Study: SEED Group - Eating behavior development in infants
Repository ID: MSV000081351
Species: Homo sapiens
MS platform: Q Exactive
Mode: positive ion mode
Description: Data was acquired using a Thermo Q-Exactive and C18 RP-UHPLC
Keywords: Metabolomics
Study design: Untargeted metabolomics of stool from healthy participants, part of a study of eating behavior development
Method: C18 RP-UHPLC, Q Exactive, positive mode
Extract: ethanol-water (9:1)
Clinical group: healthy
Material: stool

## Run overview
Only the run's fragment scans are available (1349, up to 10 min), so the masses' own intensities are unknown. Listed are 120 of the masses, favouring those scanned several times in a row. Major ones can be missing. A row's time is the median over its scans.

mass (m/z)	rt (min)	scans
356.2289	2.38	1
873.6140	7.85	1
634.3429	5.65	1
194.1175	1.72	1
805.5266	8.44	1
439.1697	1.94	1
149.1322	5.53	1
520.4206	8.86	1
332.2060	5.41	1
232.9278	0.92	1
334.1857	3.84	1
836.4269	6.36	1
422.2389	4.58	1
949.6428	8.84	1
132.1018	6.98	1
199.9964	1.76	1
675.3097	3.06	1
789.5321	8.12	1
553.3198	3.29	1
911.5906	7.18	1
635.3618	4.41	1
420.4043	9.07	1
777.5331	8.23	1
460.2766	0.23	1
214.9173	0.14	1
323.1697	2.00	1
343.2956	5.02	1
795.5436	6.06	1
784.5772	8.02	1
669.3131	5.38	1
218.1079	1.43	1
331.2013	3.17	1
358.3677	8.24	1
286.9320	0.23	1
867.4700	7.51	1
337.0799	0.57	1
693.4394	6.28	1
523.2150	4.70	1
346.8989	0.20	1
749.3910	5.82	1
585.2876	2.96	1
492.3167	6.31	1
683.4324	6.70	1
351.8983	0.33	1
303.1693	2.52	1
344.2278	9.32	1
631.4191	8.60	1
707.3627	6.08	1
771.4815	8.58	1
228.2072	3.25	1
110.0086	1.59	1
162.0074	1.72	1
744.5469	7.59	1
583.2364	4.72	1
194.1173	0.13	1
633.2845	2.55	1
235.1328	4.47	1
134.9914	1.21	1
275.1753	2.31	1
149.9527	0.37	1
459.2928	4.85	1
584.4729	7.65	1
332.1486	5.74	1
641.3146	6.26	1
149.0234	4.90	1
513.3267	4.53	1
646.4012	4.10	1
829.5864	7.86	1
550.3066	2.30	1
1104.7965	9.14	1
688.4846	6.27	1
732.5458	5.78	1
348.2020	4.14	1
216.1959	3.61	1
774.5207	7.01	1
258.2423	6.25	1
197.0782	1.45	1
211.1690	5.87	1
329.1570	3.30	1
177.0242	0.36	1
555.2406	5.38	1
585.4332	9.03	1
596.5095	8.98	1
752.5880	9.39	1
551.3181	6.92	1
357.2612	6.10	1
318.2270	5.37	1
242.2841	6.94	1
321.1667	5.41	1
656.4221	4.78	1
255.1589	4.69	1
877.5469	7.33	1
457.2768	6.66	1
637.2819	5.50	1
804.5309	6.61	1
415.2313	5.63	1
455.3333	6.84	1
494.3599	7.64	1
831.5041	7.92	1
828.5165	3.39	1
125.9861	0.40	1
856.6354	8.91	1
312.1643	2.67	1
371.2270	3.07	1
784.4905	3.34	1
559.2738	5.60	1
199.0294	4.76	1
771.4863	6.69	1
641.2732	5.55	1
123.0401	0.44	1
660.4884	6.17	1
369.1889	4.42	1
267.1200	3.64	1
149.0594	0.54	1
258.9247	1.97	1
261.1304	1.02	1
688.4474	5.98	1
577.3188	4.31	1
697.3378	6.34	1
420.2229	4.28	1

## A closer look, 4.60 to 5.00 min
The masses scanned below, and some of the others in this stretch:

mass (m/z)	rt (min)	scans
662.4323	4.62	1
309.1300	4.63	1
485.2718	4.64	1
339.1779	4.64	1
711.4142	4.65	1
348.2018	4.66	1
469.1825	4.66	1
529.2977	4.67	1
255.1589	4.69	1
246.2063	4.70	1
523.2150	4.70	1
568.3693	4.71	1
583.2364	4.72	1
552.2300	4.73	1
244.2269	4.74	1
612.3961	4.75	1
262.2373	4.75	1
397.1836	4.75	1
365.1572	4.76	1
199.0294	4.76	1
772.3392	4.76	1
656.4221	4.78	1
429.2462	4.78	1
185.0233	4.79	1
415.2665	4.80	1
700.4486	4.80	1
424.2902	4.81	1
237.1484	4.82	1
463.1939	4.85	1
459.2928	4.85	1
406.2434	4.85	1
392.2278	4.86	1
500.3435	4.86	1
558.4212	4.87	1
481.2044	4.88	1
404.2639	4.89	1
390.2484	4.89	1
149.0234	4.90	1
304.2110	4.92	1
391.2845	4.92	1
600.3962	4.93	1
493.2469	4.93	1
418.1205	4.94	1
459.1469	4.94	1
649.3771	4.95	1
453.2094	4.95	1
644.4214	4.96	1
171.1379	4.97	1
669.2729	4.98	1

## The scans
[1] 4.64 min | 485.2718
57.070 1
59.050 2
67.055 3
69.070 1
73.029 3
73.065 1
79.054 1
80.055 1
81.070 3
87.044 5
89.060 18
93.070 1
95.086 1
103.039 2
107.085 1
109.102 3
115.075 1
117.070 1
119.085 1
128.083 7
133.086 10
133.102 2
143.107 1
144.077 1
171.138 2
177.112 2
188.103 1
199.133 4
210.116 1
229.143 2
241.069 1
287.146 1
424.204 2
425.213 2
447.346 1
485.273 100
By mass alone: 171.138 C10H19O2+, 143.107 C8H15O2+, 119.085 C9H11+, 109.102 C8H13+, 107.085 C8H11+, 103.039 C4H7O3+, 95.086 C7H11+, 93.070 C7H9+, 89.060 C4H9O2+, 87.044 C4H7O2+, 81.070 C6H9+, 73.065 C4H9O+, 73.029 C3H5O2+, 67.055 C5H7+, 59.050 C3H7O+. Commonly read as 89.060 (polyethylene glycol unit), though other structures fit. Ranked ion formulas (unconfirmed): C25H41O9+, score 0.09.

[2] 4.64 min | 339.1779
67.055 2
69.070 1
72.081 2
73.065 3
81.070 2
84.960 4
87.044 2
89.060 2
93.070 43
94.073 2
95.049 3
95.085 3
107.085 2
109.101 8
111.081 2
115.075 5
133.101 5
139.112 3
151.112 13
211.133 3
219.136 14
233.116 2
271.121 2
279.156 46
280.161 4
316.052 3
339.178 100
Ion C16H28NaO6+, likely [M+Na]+ of C16H28O6; structure open. (p = 0.93).
Annotated peaks:
73.065 C4H9O+
81.070 C6H9+
87.044 C4H7O2+
93.070 C7H9+
95.049 C6H7O+
95.085 C7H11+
107.085 C8H11+
109.101 C8H13+
115.075 C6H11O2+
139.112 C9H15O+
151.112 C10H15O+
211.133 C12H19O3+
219.136 C12H20NaO2+
279.156 C14H24NaO4+
339.178 C16H28NaO6+ (precursor)

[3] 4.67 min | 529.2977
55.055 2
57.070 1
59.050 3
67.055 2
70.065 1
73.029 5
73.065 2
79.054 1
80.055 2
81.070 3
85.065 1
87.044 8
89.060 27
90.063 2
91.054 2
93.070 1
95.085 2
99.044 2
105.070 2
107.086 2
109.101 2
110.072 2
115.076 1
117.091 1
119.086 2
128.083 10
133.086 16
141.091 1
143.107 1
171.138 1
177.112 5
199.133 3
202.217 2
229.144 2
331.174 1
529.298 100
By mass alone: 119.086 C9H11+, 109.101 C8H13+, 107.086 C8H11+, 105.070 C8H9+, 95.085 C7H11+, 91.054 C7H7+, 89.060 C4H9O2+, 87.044 C4H7O2+, 81.070 C6H9+, 73.065 C4H9O+, 73.029 C3H5O2+, 67.055 C5H7+, 59.050 C3H7O+, 55.055 C4H7+. Commonly read as 89.060 (polyethylene glycol unit), though other structures fit. Ranked ion formulas (unconfirmed): C27H45O10+, score 0.21.

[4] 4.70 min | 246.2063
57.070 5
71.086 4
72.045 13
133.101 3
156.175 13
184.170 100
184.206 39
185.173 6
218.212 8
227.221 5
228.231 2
Ion C13H28NO3+, likely [M+H]+ of C13H27NO3; structure open. (p = 0.98).
Ranked candidates for C13H27NO3 [M+H]+:
CCCCCCCCN(C=O)CCOCCO (in silico), p=14%
N-[2-(2-hydroxyethoxy)ethyl]nonanamide, CCCCCCCCC(=O)NCCOCCO, p=8%
not listed, p=78%
Annotated peaks:
57.070 C4H9+
72.045 C3H6NO+
156.175 C10H22N+
184.170 C11H22NO+
184.206 C12H26N+
218.212 C12H28NO2+

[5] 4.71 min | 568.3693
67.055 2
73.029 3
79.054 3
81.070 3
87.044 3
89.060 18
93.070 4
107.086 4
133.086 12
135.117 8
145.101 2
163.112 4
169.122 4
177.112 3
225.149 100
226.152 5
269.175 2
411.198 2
Ion C27H54NO11+, likely [M+NH4]+ of C27H50O11; structure open. (p = 0.85).
Annotated peaks:
89.060 C4H9O2+
93.070 C7H9+
135.117 C10H15+
169.122 C10H17O2+
225.149 C13H21O3+

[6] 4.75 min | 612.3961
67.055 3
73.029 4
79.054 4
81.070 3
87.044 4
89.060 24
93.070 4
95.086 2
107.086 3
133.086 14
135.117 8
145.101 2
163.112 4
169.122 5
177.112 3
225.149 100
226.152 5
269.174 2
Ion C29H58NO12+, likely [M+NH4]+ of C29H54O12; structure open. (p = 0.99).
Annotated peaks:
73.029 C3H5O2+
89.060 C4H9O2+
135.117 C10H15+
169.122 C10H17O2+
225.149 C13H21O3+

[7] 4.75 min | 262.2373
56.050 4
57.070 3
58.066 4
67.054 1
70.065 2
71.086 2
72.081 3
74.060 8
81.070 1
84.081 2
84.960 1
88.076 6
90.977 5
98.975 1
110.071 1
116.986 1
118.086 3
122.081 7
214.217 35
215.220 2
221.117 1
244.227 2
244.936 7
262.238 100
Ion formula C14H32NO3+; adduct and structure open. (p = 0.94). Likely class: Organonitrogen compounds.
Ranked candidates for C14H32NO3 [M]+:
CCCCCCCCCC[N+](O)(CCO)CCO (in silico), p=15%
not listed, p=85%
Annotated peaks:
56.050 C3H6N+
57.070 C4H9+
58.066 C3H8N+
70.065 C4H8N+
71.086 C5H11+
72.081 C4H10N+
74.060 C3H8NO+
84.081 C5H10N+
88.076 C4H10NO+
118.086 C5H12NO2+
122.081 C4H12NO3+
214.217 C13H28NO+
244.227 C14H30NO2+
262.238 C14H32NO3+ (precursor)

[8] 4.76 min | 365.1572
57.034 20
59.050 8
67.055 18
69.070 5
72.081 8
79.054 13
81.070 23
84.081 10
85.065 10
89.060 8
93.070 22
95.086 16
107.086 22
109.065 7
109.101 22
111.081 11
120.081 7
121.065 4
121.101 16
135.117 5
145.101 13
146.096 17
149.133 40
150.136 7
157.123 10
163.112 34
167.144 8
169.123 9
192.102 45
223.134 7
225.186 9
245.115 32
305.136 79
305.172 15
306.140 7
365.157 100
Neutral losses: C2H4O2 to 305.136. By mass alone: 169.123 C10H17O2+, 167.144 C11H19O+, 163.112 C11H15O+, 157.123 C9H17O2+, 149.133 C11H17+, 146.096 C10H12N+, 145.101 C11H13+, 135.117 C10H15+, 121.101 C9H13+, 121.065 C8H9O+, 120.081 C8H10N+, 111.081 C7H11O+, 109.101 C8H13+, 109.065 C7H9O+, 107.086 C8H11+, 95.086 C7H11+, 93.070 C7H9+, 89.060 C4H9O2+, 85.065 C5H9O+, 84.081 C5H10N+, 81.070 C6H9+, 79.054 C6H7+, 72.081 C4H10N+, 69.070 C5H9+, 67.055 C5H7+, 59.050 C3H7O+, 57.034 C3H5O+.

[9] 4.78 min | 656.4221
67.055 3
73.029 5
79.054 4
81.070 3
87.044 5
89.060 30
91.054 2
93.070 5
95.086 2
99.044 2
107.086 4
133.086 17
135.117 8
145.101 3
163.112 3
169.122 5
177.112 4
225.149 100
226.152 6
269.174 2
Ion C31H62NO13+, likely [M+NH4]+ of C31H58O13; structure open. (p = 0.99).
Annotated peaks:
73.029 C3H5O2+
87.044 C4H7O2+
89.060 C4H9O2+
93.070 C7H9+
107.086 C8H11+
135.117 C10H15+
169.122 C10H17O2+
177.112 C8H17O4+
225.149 C13H21O3+

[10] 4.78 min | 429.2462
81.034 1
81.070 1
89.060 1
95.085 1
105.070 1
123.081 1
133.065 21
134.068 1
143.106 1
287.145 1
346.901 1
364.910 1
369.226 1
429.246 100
Ion formula probably C20H38NaO8+. This spectrum alone may not be enough to confirm it. (p = 0.58).
Ranked candidates for C20H38O8 [M+Na]+:
CCCCCCCCCC(=O)OCCOCCOCCOCCOCC(=O)O, p=38%
not listed, p=62%
Annotated peaks:
89.060 C4H9O2+
133.065 C9H9O+
429.246 C20H38NaO8+ (precursor)

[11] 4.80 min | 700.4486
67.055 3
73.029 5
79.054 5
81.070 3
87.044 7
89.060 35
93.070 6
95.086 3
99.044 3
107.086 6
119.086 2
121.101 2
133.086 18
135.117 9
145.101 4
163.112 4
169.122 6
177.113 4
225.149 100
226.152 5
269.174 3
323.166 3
Ranked ion formulas (unconfirmed): C33H66NO14+, score 0.68. If right, neutral C33H62O14, [M+NH4]+. Assuming C33H66NO14+: fragments: 225.149 C13H21O3+, 177.113 C8H17O4+, 169.122 C10H17O2+, 163.112 C11H15O+, 135.117 C10H15+, 107.086 C8H11+, 93.070 C7H9+, 89.060 C4H9O2+, 87.044 C4H7O2+, 79.054 C6H7+, 73.029 C3H5O2+.

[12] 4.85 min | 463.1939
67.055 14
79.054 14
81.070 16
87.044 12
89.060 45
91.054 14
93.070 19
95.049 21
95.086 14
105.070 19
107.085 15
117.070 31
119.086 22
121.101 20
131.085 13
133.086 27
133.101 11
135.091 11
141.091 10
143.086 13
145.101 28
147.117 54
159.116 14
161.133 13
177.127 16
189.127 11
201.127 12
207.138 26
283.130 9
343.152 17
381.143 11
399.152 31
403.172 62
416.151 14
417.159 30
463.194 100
Neutral losses: C2H4O2 to 403.172, C6H12O6 to 283.130. By mass alone: 161.133 C12H17+, 159.116 C12H15+, 147.117 C11H15+, 145.101 C11H13+, 143.086 C11H11+, 135.091 C8H11N2+, 131.085 C10H11+, 121.101 C9H13+, 119.086 C9H11+, 117.070 C9H9+, 107.085 C8H11+, 105.070 C8H9+, 95.086 C7H11+, 95.049 C6H7O+, 93.070 C7H9+, 91.054 C7H7+, 89.060 C4H9O2+, 87.044 C4H7O2+, 81.070 C6H9+, 79.054 C6H7+, 67.055 C5H7+. Commonly read as 91.054 (benzyl or tropylium), 89.060 (polyethylene glycol unit), though other structures fit. Ranked ion formulas (unconfirmed): C20H27N6O7+, score 0.09.

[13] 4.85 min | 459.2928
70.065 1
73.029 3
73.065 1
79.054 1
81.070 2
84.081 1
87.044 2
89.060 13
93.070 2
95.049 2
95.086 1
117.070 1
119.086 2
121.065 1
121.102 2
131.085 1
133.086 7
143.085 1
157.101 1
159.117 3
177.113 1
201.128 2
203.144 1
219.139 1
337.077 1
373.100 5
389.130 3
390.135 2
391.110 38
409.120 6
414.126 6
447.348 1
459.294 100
By mass alone: 159.117 C12H15+, 95.049 C6H7O+, 93.070 C7H9+, 89.060 C4H9O2+, 87.044 C4H7O2+, 81.070 C6H9+, 73.029 C3H5O2+. Commonly read as 89.060 (polyethylene glycol unit), though other structures fit.

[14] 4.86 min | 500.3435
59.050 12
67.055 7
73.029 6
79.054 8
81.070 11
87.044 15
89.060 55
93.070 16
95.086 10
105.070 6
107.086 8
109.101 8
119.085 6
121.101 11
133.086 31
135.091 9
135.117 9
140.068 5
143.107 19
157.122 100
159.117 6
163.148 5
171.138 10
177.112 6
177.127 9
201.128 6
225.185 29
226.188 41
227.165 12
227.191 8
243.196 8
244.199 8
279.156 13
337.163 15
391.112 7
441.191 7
Ion C23H50NO10+, likely [M+NH4]+ of C23H46O10; structure open. (p = 0.95).
Ranked candidates for C23H46O10 [M+NH4]+:
CCCCCCC(=O)OCCOCCOCCOCCOCCOCCOCCOCCO, p=43%
not listed, p=57%
Annotated peaks:
59.050 C3H7O+
67.055 C5H7+
73.029 C3H5O2+
79.054 C6H7+
81.070 C6H9+
87.044 C4H7O2+
89.060 C4H9O2+
93.070 C7H9+
95.086 C7H11+
105.070 C8H9+
107.086 C8H11+
109.101 C8H13+
119.085 C9H11+
121.101 C9H13+
135.117 C10H15+
143.107 C8H15O2+
157.122 C9H17O2+
159.117 C12H15+
163.148 C12H19+
171.138 C10H19O2+
177.112 C8H17O4+
177.127 C12H17O+
201.128 C14H17O+
225.185 C14H25O2+
227.165 C13H23O3+
243.196 C14H27O3+

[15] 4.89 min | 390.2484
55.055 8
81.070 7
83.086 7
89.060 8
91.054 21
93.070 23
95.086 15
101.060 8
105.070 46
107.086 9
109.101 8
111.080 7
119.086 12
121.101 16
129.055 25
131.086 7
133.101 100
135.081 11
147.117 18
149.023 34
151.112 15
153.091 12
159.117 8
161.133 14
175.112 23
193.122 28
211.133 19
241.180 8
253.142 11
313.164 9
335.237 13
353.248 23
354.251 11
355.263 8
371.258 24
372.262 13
Ion C19H36NO7+, likely [M+NH4]+ of C19H32O7; structure open. (p = 0.87).
Annotated peaks:
55.055 C4H7+
81.070 C6H9+
83.086 C6H11+
89.060 C4H9O2+
91.054 C7H7+
93.070 C7H9+
95.086 C7H11+
101.060 C5H9O2+
105.070 C8H9+
107.086 C8H11+
109.101 C8H13+
111.080 C7H11O+
119.086 C9H11+
121.101 C9H13+
129.055 C6H9O3+
131.086 C10H11+
135.081 C9H11O+
147.117 C11H15+
149.023 C8H5O3+
151.112 C10H15O+
153.091 C9H13O2+
159.117 C12H15+
161.133 C12H17+
175.112 C12H15O+
193.122 C12H17O2+
211.133 C12H19O3+
241.180 C14H25O3+
313.164 C16H25O6+

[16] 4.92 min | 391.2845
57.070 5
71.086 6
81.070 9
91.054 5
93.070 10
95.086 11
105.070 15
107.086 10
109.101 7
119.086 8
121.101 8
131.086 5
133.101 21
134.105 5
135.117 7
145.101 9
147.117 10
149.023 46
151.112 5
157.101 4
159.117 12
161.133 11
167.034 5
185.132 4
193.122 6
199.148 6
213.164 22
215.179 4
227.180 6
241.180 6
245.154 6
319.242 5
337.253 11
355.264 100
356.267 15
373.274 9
[M+H]+ of C24H38O4; probably 12-Ketolithocholic acid, CC(CCC(=O)O)C1CCC2C3CCC4CC(O)CCC4(C)C3CC(=O)C12C or a near isomer. (p = 0.73). Likely class: Steroids and steroid derivatives.
Ranked candidates for C24H38O4 [M+H]+:
12-Ketolithocholic acid, CC(CCC(=O)O)C1CCC2C3CCC4CC(O)CCC4(C)C3CC(=O)C12C, p=14%
3beta-Hydroxy-11-oxo-5beta-cholan-24-oic Acid, CC(CCC(=O)O)C1CCC2C3CCC4CC(O)CCC4(C)C3C(=O)CC12C, p=12%
3alpha,7beta-Dihydroxy-5beta-chol-22-en-24-oic Acid, CC(C=CC(=O)O)C1CCC2C3C(O)CC4CC(O)CCC4(C)C3CCC12C, p=6%
7beta-Hydroxy-12-oxo-5beta-cholan-24-oic Acid, CC(CCC(=O)O)C1CCC2C3C(O)CC4CCCCC4(C)C3CC(=O)C12C, p=5%
not listed, p=63%
Annotated peaks:
57.070 C4H9+
71.086 C5H11+
81.070 C6H9+
91.054 C7H7+
93.070 C7H9+
95.086 C7H11+
105.070 C8H9+
107.086 C8H11+
109.101 C8H13+
119.086 C9H11+
121.101 C9H13+
131.086 C10H11+
135.117 C10H15+
145.101 C11H13+
147.117 C11H15+
149.023 C8H5O3+
151.112 C10H15O+
159.117 C12H15+
161.133 C12H17+
167.034 C8H7O4+
185.132 C14H17+
193.122 C12H17O2+
199.148 C15H19+
213.164 C16H21+
215.179 C16H23+
227.180 C17H23+
241.180 C14H25O3+
245.154 C16H21O2+
319.242 C24H31+
337.253 C24H33O+
355.264 C24H35O2+
373.274 C24H37O3+

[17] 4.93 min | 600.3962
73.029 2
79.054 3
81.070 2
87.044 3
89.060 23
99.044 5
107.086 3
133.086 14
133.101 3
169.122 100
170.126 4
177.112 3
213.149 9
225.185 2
Ion C28H58NO12+, likely [M+NH4]+ of C28H54O12; structure open. (p = 0.90).
Annotated peaks:
89.060 C4H9O2+
99.044 C5H7O2+
169.122 C10H17O2+
213.149 C12H21O3+

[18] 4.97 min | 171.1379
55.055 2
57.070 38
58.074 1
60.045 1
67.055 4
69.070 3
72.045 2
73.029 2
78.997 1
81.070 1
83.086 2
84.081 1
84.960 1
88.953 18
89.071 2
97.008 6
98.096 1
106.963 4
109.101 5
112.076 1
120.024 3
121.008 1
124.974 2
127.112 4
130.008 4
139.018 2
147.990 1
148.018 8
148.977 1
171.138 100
Ion formula C10H19O2+; adduct and structure open. Possibly formed in the source. (p = 0.93).
Annotated peaks:
55.055 C4H7+
57.070 C4H9+
67.055 C5H7+
69.070 C5H9+
73.029 C3H5O2+
83.086 C6H11+
109.101 C8H13+
127.112 C8H15O+
171.138 C10H19O2+ (precursor)

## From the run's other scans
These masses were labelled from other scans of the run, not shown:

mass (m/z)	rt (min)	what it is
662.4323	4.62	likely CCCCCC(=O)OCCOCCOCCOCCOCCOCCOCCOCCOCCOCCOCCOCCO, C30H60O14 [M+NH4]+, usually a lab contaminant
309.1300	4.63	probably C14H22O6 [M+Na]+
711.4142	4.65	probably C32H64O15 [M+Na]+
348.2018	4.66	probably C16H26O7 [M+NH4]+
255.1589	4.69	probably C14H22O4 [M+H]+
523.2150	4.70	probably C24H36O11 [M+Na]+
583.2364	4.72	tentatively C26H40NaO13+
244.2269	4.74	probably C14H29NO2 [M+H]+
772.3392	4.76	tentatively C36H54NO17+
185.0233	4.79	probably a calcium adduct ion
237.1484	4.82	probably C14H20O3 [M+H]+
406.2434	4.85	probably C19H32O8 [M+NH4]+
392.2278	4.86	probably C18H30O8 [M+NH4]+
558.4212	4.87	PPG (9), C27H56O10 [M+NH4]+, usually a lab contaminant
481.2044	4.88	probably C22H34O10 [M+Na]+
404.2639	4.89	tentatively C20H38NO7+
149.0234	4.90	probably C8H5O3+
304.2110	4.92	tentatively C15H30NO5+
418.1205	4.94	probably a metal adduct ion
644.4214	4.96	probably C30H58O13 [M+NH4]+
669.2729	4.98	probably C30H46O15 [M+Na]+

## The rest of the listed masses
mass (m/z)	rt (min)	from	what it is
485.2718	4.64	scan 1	no label
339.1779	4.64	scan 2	probably C16H28O6 [M+Na]+
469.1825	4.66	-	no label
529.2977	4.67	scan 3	no label
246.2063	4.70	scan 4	probably C13H27NO3 [M+H]+
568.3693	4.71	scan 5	probably C27H50O11 [M+NH4]+
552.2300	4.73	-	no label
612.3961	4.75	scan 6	probably C29H54O12 [M+NH4]+
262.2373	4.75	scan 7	C14H32NO3+
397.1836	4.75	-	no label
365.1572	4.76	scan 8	no label
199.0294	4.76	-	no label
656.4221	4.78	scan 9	probably C31H58O13 [M+NH4]+
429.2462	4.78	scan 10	tentatively C20H38NaO8+
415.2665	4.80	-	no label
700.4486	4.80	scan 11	no label
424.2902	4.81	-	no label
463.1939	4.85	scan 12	no label
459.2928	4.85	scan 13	no label
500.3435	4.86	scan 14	probably C23H46O10 [M+NH4]+
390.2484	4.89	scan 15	probably C19H32O7 [M+NH4]+
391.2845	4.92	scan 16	likely 12-Ketolithocholic acid or an isomer, C24H38O4 [M+H]+
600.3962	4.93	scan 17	probably C28H54O12 [M+NH4]+
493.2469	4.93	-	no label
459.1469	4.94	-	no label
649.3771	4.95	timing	probably [M+Na]+ of the molecule that gives 644.4214 (C30H58O13)
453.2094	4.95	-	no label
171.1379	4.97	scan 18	C10H19O2+

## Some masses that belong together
- At 4.96 min, 2 masses probably come from one molecule, C30H58O13: 644.4214 [M+NH4]+ and 649.3771 [M+Na]+.